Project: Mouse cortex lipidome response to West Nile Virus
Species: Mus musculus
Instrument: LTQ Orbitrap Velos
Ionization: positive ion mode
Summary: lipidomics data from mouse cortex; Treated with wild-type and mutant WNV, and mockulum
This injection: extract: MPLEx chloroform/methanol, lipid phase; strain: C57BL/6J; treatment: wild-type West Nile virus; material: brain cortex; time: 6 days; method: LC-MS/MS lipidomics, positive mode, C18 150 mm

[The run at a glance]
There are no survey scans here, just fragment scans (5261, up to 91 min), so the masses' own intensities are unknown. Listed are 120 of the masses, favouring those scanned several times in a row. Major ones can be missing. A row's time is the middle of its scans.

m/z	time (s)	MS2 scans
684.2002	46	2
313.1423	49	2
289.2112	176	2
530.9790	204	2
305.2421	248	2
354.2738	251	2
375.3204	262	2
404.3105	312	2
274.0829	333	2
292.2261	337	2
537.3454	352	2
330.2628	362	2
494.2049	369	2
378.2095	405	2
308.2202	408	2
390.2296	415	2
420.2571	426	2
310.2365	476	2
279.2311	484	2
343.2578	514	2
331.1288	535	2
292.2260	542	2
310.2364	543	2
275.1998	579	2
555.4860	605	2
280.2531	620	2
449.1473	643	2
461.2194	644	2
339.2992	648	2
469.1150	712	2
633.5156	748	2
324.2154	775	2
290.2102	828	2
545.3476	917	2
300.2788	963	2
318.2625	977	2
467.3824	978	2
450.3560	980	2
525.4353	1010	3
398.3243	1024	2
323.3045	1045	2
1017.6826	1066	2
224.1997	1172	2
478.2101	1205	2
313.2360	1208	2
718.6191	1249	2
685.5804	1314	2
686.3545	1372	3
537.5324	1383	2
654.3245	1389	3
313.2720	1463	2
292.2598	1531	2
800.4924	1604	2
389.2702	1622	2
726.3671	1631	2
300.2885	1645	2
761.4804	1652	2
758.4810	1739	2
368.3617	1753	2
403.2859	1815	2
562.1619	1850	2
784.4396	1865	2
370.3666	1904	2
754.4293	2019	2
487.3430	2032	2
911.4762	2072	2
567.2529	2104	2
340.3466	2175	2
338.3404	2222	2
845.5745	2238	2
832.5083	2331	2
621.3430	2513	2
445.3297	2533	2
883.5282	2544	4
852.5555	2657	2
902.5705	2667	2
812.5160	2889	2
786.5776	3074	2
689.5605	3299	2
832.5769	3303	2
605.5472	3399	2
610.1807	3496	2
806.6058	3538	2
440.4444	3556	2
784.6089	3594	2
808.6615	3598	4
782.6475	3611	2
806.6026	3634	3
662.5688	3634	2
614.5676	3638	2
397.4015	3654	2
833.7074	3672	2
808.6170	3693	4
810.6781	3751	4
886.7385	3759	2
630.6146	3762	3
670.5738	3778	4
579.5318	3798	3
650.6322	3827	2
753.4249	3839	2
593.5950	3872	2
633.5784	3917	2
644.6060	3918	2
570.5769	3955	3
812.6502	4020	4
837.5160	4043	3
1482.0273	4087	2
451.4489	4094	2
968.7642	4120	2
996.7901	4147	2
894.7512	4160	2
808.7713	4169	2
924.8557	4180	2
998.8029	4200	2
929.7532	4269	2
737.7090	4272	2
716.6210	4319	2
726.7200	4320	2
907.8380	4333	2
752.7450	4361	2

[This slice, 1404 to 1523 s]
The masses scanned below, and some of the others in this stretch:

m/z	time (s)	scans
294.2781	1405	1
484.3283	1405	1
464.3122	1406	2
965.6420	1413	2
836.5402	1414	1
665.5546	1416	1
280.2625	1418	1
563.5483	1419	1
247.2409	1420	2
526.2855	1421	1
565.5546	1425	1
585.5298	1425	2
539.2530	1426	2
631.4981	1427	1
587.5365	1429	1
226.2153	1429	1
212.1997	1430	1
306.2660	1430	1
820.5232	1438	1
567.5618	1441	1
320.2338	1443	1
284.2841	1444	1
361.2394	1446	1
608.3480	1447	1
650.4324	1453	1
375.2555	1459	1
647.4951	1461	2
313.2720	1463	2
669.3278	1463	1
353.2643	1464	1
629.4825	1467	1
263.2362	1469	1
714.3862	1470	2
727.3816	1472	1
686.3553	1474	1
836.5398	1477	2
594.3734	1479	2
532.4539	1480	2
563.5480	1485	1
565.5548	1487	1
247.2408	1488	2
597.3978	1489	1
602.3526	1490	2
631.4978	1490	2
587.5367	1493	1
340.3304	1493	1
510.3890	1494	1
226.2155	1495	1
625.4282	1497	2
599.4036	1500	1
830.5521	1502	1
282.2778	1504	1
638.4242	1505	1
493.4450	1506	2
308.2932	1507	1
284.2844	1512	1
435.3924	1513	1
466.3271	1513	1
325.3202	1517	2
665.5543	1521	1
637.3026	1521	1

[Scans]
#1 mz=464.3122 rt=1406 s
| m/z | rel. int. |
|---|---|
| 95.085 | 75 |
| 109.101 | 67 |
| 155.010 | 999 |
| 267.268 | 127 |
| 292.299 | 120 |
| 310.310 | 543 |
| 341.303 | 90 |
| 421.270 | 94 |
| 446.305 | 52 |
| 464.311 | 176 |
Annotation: Ion C23H47NO6P+, likely [M+H]+ of C23H46NO6P; structure open. Class: Glycerophospholipids.
Peaks: 95.085 C7H11+; 109.101 C8H13+; 155.010 C3H8O5P+; 267.268 C18H35O+; 292.299 C20H38N+; 310.310 C20H40NO+; 341.303 C21H41O3+; 421.270 C21H42O6P+ loss of C2H5N; 464.311 C23H47NO6P+ (precursor)

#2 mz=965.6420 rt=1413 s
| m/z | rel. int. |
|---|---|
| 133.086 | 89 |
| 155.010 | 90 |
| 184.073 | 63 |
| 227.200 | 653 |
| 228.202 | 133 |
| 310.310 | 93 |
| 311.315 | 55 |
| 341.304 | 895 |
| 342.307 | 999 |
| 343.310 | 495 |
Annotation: Ion formula probably C46H97N2O14P2+. What was isolated is the M+2 isotope of that ion.

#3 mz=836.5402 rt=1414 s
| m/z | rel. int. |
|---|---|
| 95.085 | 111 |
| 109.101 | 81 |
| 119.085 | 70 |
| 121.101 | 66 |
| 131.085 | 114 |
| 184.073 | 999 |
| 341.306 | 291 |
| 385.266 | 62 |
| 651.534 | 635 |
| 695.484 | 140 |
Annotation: phosphatidylserine; PS 40:6; C46H78NO10P; [M+H]+.
Peaks: 95.085 C7H11+; 109.101 C8H13+; 119.085 C9H11+; 121.101 C9H13+; 131.085 C10H11+; 341.306 C21H41O3+

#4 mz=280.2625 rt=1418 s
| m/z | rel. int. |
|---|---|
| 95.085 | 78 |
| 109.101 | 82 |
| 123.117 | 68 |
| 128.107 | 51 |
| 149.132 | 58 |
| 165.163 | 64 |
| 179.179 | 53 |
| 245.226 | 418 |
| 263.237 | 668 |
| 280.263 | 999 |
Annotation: The ion is C18H34NO+. Class: Fatty Acyls.
Peaks: 95.085 C7H11+; 109.101 C8H13+; 123.117 C9H15+; 128.107 C7H14NO+; 149.132 C11H17+; 165.163 C12H21+; 179.179 C13H23+; 245.226 C18H29+ loss of H2O + NH3; 263.237 C18H31O+ loss of NH3; 280.263 C18H34NO+ (precursor)

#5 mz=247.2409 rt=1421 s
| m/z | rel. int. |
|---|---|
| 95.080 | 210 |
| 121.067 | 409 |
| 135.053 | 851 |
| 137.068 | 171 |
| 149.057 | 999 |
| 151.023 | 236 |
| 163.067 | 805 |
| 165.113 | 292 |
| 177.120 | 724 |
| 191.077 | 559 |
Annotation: The ion is C18H31+. This scan alone may not settle the call. Much of the strong signal is not assigned to this ion.

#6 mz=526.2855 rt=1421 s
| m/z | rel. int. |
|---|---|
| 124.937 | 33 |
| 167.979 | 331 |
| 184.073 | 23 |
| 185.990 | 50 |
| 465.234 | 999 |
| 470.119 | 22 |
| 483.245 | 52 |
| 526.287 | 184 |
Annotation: Candidate ion formulas, none certain: C24H50NO5P2S+ 0.08.

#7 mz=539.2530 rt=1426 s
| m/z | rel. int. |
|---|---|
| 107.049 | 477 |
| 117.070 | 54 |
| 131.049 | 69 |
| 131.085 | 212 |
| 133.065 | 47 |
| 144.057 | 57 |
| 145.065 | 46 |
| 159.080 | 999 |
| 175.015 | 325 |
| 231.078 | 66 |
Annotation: Small ions: 131.085 C10H11+, 117.070 C9H9+, 107.049 C7H7O+.

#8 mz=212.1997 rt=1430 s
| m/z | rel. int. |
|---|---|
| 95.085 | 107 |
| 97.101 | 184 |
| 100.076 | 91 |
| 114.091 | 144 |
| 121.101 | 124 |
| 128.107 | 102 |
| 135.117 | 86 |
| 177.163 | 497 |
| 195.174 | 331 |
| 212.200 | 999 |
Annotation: The ion is C13H26NO+.
Peaks: 95.085 C7H11+; 97.101 C7H13+; 100.076 C5H10NO+; 114.091 C6H12NO+ loss of C7H14; 128.107 C7H14NO+ loss of C6H12; 135.117 C10H15+; 177.163 C13H21+ loss of H2O + NH3; 195.174 C13H23O+ loss of NH3; 212.200 C13H26NO+ (precursor)

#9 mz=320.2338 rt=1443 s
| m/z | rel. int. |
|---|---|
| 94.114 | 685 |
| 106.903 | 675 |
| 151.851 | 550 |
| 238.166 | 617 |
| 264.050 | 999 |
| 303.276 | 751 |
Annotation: The ion is C18H35KNO+. This ion alone may not settle the call.

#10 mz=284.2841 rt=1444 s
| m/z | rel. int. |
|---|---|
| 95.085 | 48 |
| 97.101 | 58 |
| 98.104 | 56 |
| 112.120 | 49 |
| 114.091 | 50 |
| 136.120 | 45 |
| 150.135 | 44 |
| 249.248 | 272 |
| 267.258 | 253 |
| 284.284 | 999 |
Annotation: Precursor loses NH3 to 267.258, H2O + NH3 to 249.248.

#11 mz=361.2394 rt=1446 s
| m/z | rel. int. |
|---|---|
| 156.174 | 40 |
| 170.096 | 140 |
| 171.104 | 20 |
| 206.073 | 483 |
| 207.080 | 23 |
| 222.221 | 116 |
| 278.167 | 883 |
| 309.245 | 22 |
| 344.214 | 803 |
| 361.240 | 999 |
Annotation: Candidate ion formulas, none certain: C22H34ClN2+ 0.29. Precursor loses NH3 to 344.214. Small ions: 170.096 C12H12N+.

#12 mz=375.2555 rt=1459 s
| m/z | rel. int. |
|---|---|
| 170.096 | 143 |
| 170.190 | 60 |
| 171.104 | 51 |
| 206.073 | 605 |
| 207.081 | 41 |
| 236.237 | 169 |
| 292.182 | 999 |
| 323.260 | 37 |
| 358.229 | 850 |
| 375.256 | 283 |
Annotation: Precursor loses NH3 to 358.229. Small ions: 170.190 C11H24N+, 170.096 C12H12N+.

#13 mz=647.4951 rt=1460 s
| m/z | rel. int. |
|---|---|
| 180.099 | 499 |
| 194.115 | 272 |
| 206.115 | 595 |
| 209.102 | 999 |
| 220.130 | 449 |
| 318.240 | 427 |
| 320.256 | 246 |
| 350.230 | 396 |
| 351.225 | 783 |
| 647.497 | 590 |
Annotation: Ion formula probably C36H68N2NaO6+. This ion alone may not settle the call.
Peaks: 180.099 C8H15NNaO2+; 194.115 C9H17NNaO2+; 206.115 C10H17NNaO2+; 209.102 C8H17O6+; 220.130 C11H19NNaO2+; 318.240 C18H33NNaO2+; 320.256 C18H35NNaO2+; 350.230 C18H33NNaO4+; 351.225 C17H32N2NaO4+; 647.497 C36H68N2NaO6+ (precursor)

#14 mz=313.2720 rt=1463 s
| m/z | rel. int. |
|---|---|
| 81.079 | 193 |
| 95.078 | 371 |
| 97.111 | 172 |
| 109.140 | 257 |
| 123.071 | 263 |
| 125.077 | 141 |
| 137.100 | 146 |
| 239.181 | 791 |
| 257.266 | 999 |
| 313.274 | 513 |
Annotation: The ion is C19H37O3+. This scan alone may not settle the call. Much of the strong signal is not assigned to this ion.

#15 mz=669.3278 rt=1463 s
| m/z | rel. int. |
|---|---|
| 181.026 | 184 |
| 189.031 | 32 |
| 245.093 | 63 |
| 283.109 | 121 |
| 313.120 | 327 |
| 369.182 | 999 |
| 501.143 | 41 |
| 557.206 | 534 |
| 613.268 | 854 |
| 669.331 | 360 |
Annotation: Candidate ion formulas, none certain: C41H46N2NaO5+ 0.17. Precursor loses C4H8 to 613.268.

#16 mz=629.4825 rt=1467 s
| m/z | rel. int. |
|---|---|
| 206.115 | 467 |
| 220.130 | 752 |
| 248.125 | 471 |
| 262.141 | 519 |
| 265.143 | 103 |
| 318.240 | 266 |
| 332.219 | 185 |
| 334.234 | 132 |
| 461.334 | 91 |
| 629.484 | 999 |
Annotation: Ion C36H66N2NaO5+, likely [M+Na]+ of C36H66N2O5; structure open.
Peaks: 206.115 C10H17NNaO2+; 220.130 C11H19NNaO2+; 248.125 C12H19NNaO3+; 262.141 C13H21NNaO3+; 265.143 C15H21O4+; 318.240 C18H33NNaO2+; 332.219 C18H31NNaO3+; 334.234 C18H33NNaO3+; 629.484 C36H66N2NaO5+ (precursor)

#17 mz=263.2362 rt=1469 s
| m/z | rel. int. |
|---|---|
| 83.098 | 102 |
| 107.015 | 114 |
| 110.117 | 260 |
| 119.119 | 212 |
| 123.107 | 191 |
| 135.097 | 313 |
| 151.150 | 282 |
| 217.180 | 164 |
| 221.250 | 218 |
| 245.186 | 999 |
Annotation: The ion is C18H31O+. This scan alone may not settle the call. Much of the strong signal is not assigned to this ion.

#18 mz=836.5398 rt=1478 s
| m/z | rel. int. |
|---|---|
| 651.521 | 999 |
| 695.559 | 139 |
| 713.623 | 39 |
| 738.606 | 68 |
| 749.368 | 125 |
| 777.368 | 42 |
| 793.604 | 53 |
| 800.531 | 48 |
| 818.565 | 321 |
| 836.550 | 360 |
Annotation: Ion C46H79NO10P+, likely [M+H]+ of C46H78NO10P; structure open. Class: Glycerophospholipids. This scan alone may not settle the call.
Peaks: 695.559 C45H75O5+; 836.550 C46H79NO10P+ (precursor)

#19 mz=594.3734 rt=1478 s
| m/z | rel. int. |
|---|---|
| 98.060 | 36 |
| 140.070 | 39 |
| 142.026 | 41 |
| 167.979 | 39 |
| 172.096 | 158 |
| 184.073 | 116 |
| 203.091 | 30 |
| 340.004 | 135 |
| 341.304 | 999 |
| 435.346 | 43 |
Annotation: Tentatively the lipid PE 24:1;O (C29H56NO9P, [M+H]+).
Peaks: 142.026 C2H9NO4P+; 172.096 C8H14NO3+; 184.073 C5H15NO4P+; 341.304 C21H41O3+; 435.346 C27H47O4+

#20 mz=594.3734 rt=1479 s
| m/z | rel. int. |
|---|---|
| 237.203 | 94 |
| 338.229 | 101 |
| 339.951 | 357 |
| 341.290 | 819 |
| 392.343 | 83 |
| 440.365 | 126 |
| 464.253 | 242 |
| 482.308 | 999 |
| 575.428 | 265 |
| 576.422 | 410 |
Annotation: Ion formula probably C29H57NO9P+.

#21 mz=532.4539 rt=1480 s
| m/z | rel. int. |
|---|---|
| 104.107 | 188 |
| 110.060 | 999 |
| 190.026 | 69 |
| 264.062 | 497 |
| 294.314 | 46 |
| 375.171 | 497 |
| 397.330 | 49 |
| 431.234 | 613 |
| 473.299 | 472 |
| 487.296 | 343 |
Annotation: Small ions: 110.060 C6H8NO+, 104.107 C5H14NO+. Possible markers: 104.107 (choline).

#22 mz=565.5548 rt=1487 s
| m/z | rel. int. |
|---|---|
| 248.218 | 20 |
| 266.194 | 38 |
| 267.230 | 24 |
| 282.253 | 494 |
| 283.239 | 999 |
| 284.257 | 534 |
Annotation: The ion is C36H71N2O2+. What was isolated is the M+2 isotope of that ion.

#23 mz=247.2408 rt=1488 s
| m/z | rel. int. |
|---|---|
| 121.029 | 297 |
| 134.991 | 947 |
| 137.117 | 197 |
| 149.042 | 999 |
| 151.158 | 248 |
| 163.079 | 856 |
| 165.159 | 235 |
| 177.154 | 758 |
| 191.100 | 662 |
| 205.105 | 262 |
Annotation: The ion is C18H31+. This scan alone may not settle the call. Much of the strong signal is not assigned to this ion.

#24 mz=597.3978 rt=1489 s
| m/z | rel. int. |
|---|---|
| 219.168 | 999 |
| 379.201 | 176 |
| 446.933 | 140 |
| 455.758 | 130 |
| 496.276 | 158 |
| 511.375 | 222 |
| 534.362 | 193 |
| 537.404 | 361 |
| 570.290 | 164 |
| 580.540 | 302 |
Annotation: The ion is C34H53N4O5+. This ion alone may not settle the call.

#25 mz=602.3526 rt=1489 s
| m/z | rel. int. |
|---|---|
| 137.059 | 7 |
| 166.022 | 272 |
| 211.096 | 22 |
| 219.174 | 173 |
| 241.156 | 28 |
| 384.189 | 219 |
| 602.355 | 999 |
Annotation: Likely Cn1c(=O)n(Cc2cc(C(C)(C)C)c(O)c(C(C)(C)C)c2)c(=O)n(Cc2cc(C(C)(C)C)c(O)c(C(C)(C)C)c2)c1=O (C34H49N3O5, [M+Na]+). Class: Benzene and substituted derivatives.
Structure candidates for C34H49N3O5 [M+Na]+, most likely first: Cn1c(=O)n(Cc2cc(C(C)(C)C)c(O)c(C(C)(C)C)c2)c(=O)n(Cc2cc(C(C)(C)C)c(O)c(C(C)(C)C)c2)c1=O (77%); not listed (23%)
Peaks: 166.022 C4H5N3NaO3+; 211.096 C11H15O4+; 219.174 C15H23O+; 241.156 C15H22NaO+; 384.189 C19H27N3NaO4+; 602.355 C34H49N3NaO5+ (precursor)

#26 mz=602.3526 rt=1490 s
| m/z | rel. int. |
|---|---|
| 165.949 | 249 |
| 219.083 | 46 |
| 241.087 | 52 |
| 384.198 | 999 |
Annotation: The ion is C34H49N3NaO5+. This scan alone may not settle the call.

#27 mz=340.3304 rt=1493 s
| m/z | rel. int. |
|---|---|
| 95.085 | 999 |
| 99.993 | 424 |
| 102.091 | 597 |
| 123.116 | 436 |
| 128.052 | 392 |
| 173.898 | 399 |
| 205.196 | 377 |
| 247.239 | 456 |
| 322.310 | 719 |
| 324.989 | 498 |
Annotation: Ion formula probably C20H42N3O+. This scan alone may not settle the call.

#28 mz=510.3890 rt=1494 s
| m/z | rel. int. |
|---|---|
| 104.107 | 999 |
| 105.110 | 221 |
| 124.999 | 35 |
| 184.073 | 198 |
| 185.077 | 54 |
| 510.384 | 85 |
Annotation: C26H56NO6P, seen as [M+H]+: LPC O-18:0. (ether lysophosphatidylcholine).
Peaks: 104.107 C5H14NO+; 124.999 C2H6O4P+; 184.073 C5H15NO4P+

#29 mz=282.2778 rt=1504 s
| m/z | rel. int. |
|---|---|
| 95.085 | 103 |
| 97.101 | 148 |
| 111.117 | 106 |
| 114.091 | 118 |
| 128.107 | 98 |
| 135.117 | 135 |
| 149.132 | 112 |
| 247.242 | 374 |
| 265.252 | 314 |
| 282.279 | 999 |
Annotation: Tentatively the lipid FA 18:1 amide (C18H35NO, [M+H]+).
Peaks: 95.085 C7H11+; 97.101 C7H13+; 111.117 C8H15+; 114.091 C6H12NO+; 128.107 C7H14NO+; 135.117 C10H15+; 149.132 C11H17+; 247.242 C18H31+ loss of H2O + NH3; 265.252 C18H33O+ loss of NH3; 282.279 C18H36NO+ (precursor)

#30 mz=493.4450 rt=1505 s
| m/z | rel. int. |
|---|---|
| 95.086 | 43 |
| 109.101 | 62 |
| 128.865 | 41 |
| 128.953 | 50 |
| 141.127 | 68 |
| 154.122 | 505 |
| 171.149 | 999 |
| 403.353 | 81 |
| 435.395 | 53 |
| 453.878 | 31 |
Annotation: Candidate ion formulas, none certain: C29H57N4O2+ 0.62. If right, neutral C29H56N4O2, [M+H]+. Under C29H57N4O2+: assigned ions: 435.395 C27H51N2O2+, 171.149 C9H19N2O+, 154.122 C9H16NO+, 141.127 C9H17O+, 109.101 C8H13+, 95.086 C7H11+.

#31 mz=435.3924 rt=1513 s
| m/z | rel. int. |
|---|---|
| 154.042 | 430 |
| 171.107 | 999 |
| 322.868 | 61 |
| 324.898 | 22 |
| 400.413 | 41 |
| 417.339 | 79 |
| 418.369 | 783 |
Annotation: The ion is C27H51N2O2+. This scan alone may not settle the call.

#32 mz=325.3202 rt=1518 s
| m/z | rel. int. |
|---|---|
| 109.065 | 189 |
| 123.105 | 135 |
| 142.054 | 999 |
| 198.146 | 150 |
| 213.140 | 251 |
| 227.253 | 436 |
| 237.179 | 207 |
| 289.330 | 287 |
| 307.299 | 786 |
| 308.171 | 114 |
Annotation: The ion is C20H41N2O+. This scan alone may not settle the call. Much of the strong signal is not assigned to this ion.

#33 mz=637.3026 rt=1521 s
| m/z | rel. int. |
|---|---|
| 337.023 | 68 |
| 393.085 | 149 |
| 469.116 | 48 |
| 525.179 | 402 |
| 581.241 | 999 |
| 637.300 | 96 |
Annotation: Candidate ion formulas, none certain: C27H50NaO15+ 0.08. Precursor loses C4H8 to 581.241.

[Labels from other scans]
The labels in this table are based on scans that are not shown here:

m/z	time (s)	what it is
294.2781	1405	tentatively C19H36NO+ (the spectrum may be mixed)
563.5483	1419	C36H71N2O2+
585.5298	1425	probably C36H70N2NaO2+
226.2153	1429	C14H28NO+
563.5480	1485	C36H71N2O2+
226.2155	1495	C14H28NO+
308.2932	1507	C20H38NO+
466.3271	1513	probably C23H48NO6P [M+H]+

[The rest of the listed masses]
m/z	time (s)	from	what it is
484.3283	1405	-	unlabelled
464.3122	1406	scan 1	probably C23H46NO6P [M+H]+
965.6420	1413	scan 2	perhaps an isotope peak of C46H97N2O14P2+
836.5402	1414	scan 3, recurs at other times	PS 40:6, C46H78NO10P [M+H]+ (perhaps background, or a peak's tail)
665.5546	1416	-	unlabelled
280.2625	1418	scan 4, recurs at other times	C18H34NO+ (perhaps background, or a peak's tail)
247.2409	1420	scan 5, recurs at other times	probably C18H31+ (the spectrum may be mixed) (perhaps background, or a peak's tail)
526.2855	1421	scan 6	unlabelled
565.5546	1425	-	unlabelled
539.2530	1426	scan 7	unlabelled
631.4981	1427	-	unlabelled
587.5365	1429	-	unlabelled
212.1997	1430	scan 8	C13H26NO+
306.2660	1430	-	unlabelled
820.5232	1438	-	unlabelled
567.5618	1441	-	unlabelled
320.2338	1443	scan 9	probably C18H35KNO+
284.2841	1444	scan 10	unlabelled
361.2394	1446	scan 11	unlabelled
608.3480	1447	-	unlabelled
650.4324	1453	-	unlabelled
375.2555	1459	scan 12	unlabelled
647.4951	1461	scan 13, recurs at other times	tentatively C36H68N2NaO6+ (perhaps background, or a peak's tail)
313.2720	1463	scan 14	probably C19H37O3+ (the spectrum may be mixed)
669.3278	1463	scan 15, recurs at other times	unlabelled (perhaps background, or a peak's tail)
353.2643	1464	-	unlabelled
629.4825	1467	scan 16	probably C36H66N2O5 [M+Na]+
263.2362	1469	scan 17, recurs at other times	probably C18H31O+ (the spectrum may be mixed) (perhaps background, or a peak's tail)
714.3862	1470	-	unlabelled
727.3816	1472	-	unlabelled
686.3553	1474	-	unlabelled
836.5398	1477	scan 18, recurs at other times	probably C46H78NO10P [M+H]+ (perhaps background, or a peak's tail)
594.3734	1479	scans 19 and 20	tentatively PE 24:1;O, C29H56NO9P [M+H]+
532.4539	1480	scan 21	unlabelled
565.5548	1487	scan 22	perhaps an isotope peak of C36H71N2O2+
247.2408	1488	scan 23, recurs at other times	probably C18H31+ (the spectrum may be mixed) (perhaps background, or a peak's tail)
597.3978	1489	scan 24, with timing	probably [M+NH4]+ of the molecule that gives 602.3526 (C34H49N3O5), usually a lab contaminant
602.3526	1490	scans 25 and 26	likely Cn1c(=O)n(Cc2cc(C(C)(C)C)c(O)c(C(C)(C)C)c2)c(=O)n(Cc2cc(C(C)(C)C)c(O)c(C(C)(C)C)c2)c1=O, C34H49N3O5 [M+Na]+, usually a lab contaminant
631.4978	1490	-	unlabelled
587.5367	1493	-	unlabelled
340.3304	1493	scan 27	tentatively C20H42N3O+
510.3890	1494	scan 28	putatively LPC O-18:0, C26H56NO6P [M+H]+
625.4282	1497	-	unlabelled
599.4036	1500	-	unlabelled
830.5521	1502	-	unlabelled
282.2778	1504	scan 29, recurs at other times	tentatively FA 18:1 amide, C18H35NO [M+H]+, usually a lab contaminant (perhaps background, or a peak's tail)
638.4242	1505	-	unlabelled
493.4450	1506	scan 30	unlabelled
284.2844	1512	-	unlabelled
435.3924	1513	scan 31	probably C27H51N2O2+
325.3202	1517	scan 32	probably C20H41N2O+ (the spectrum may be mixed)
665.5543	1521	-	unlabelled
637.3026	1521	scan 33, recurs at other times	unlabelled (perhaps background, or a peak's tail)

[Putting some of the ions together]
- At 1490 s, 2 masses probably come from one molecule, likely Cn1c(=O)n(Cc2cc(C(C)(C)C)c(O)c(C(C)(C)C)c2)c(=O)n(Cc2cc(C(C)(C)C)c(O)c(C(C)(C)C)c2)c1=O (C34H49N3O5), usually a lab contaminant: 602.3526 [M+Na]+ and 597.3978 [M+NH4]+.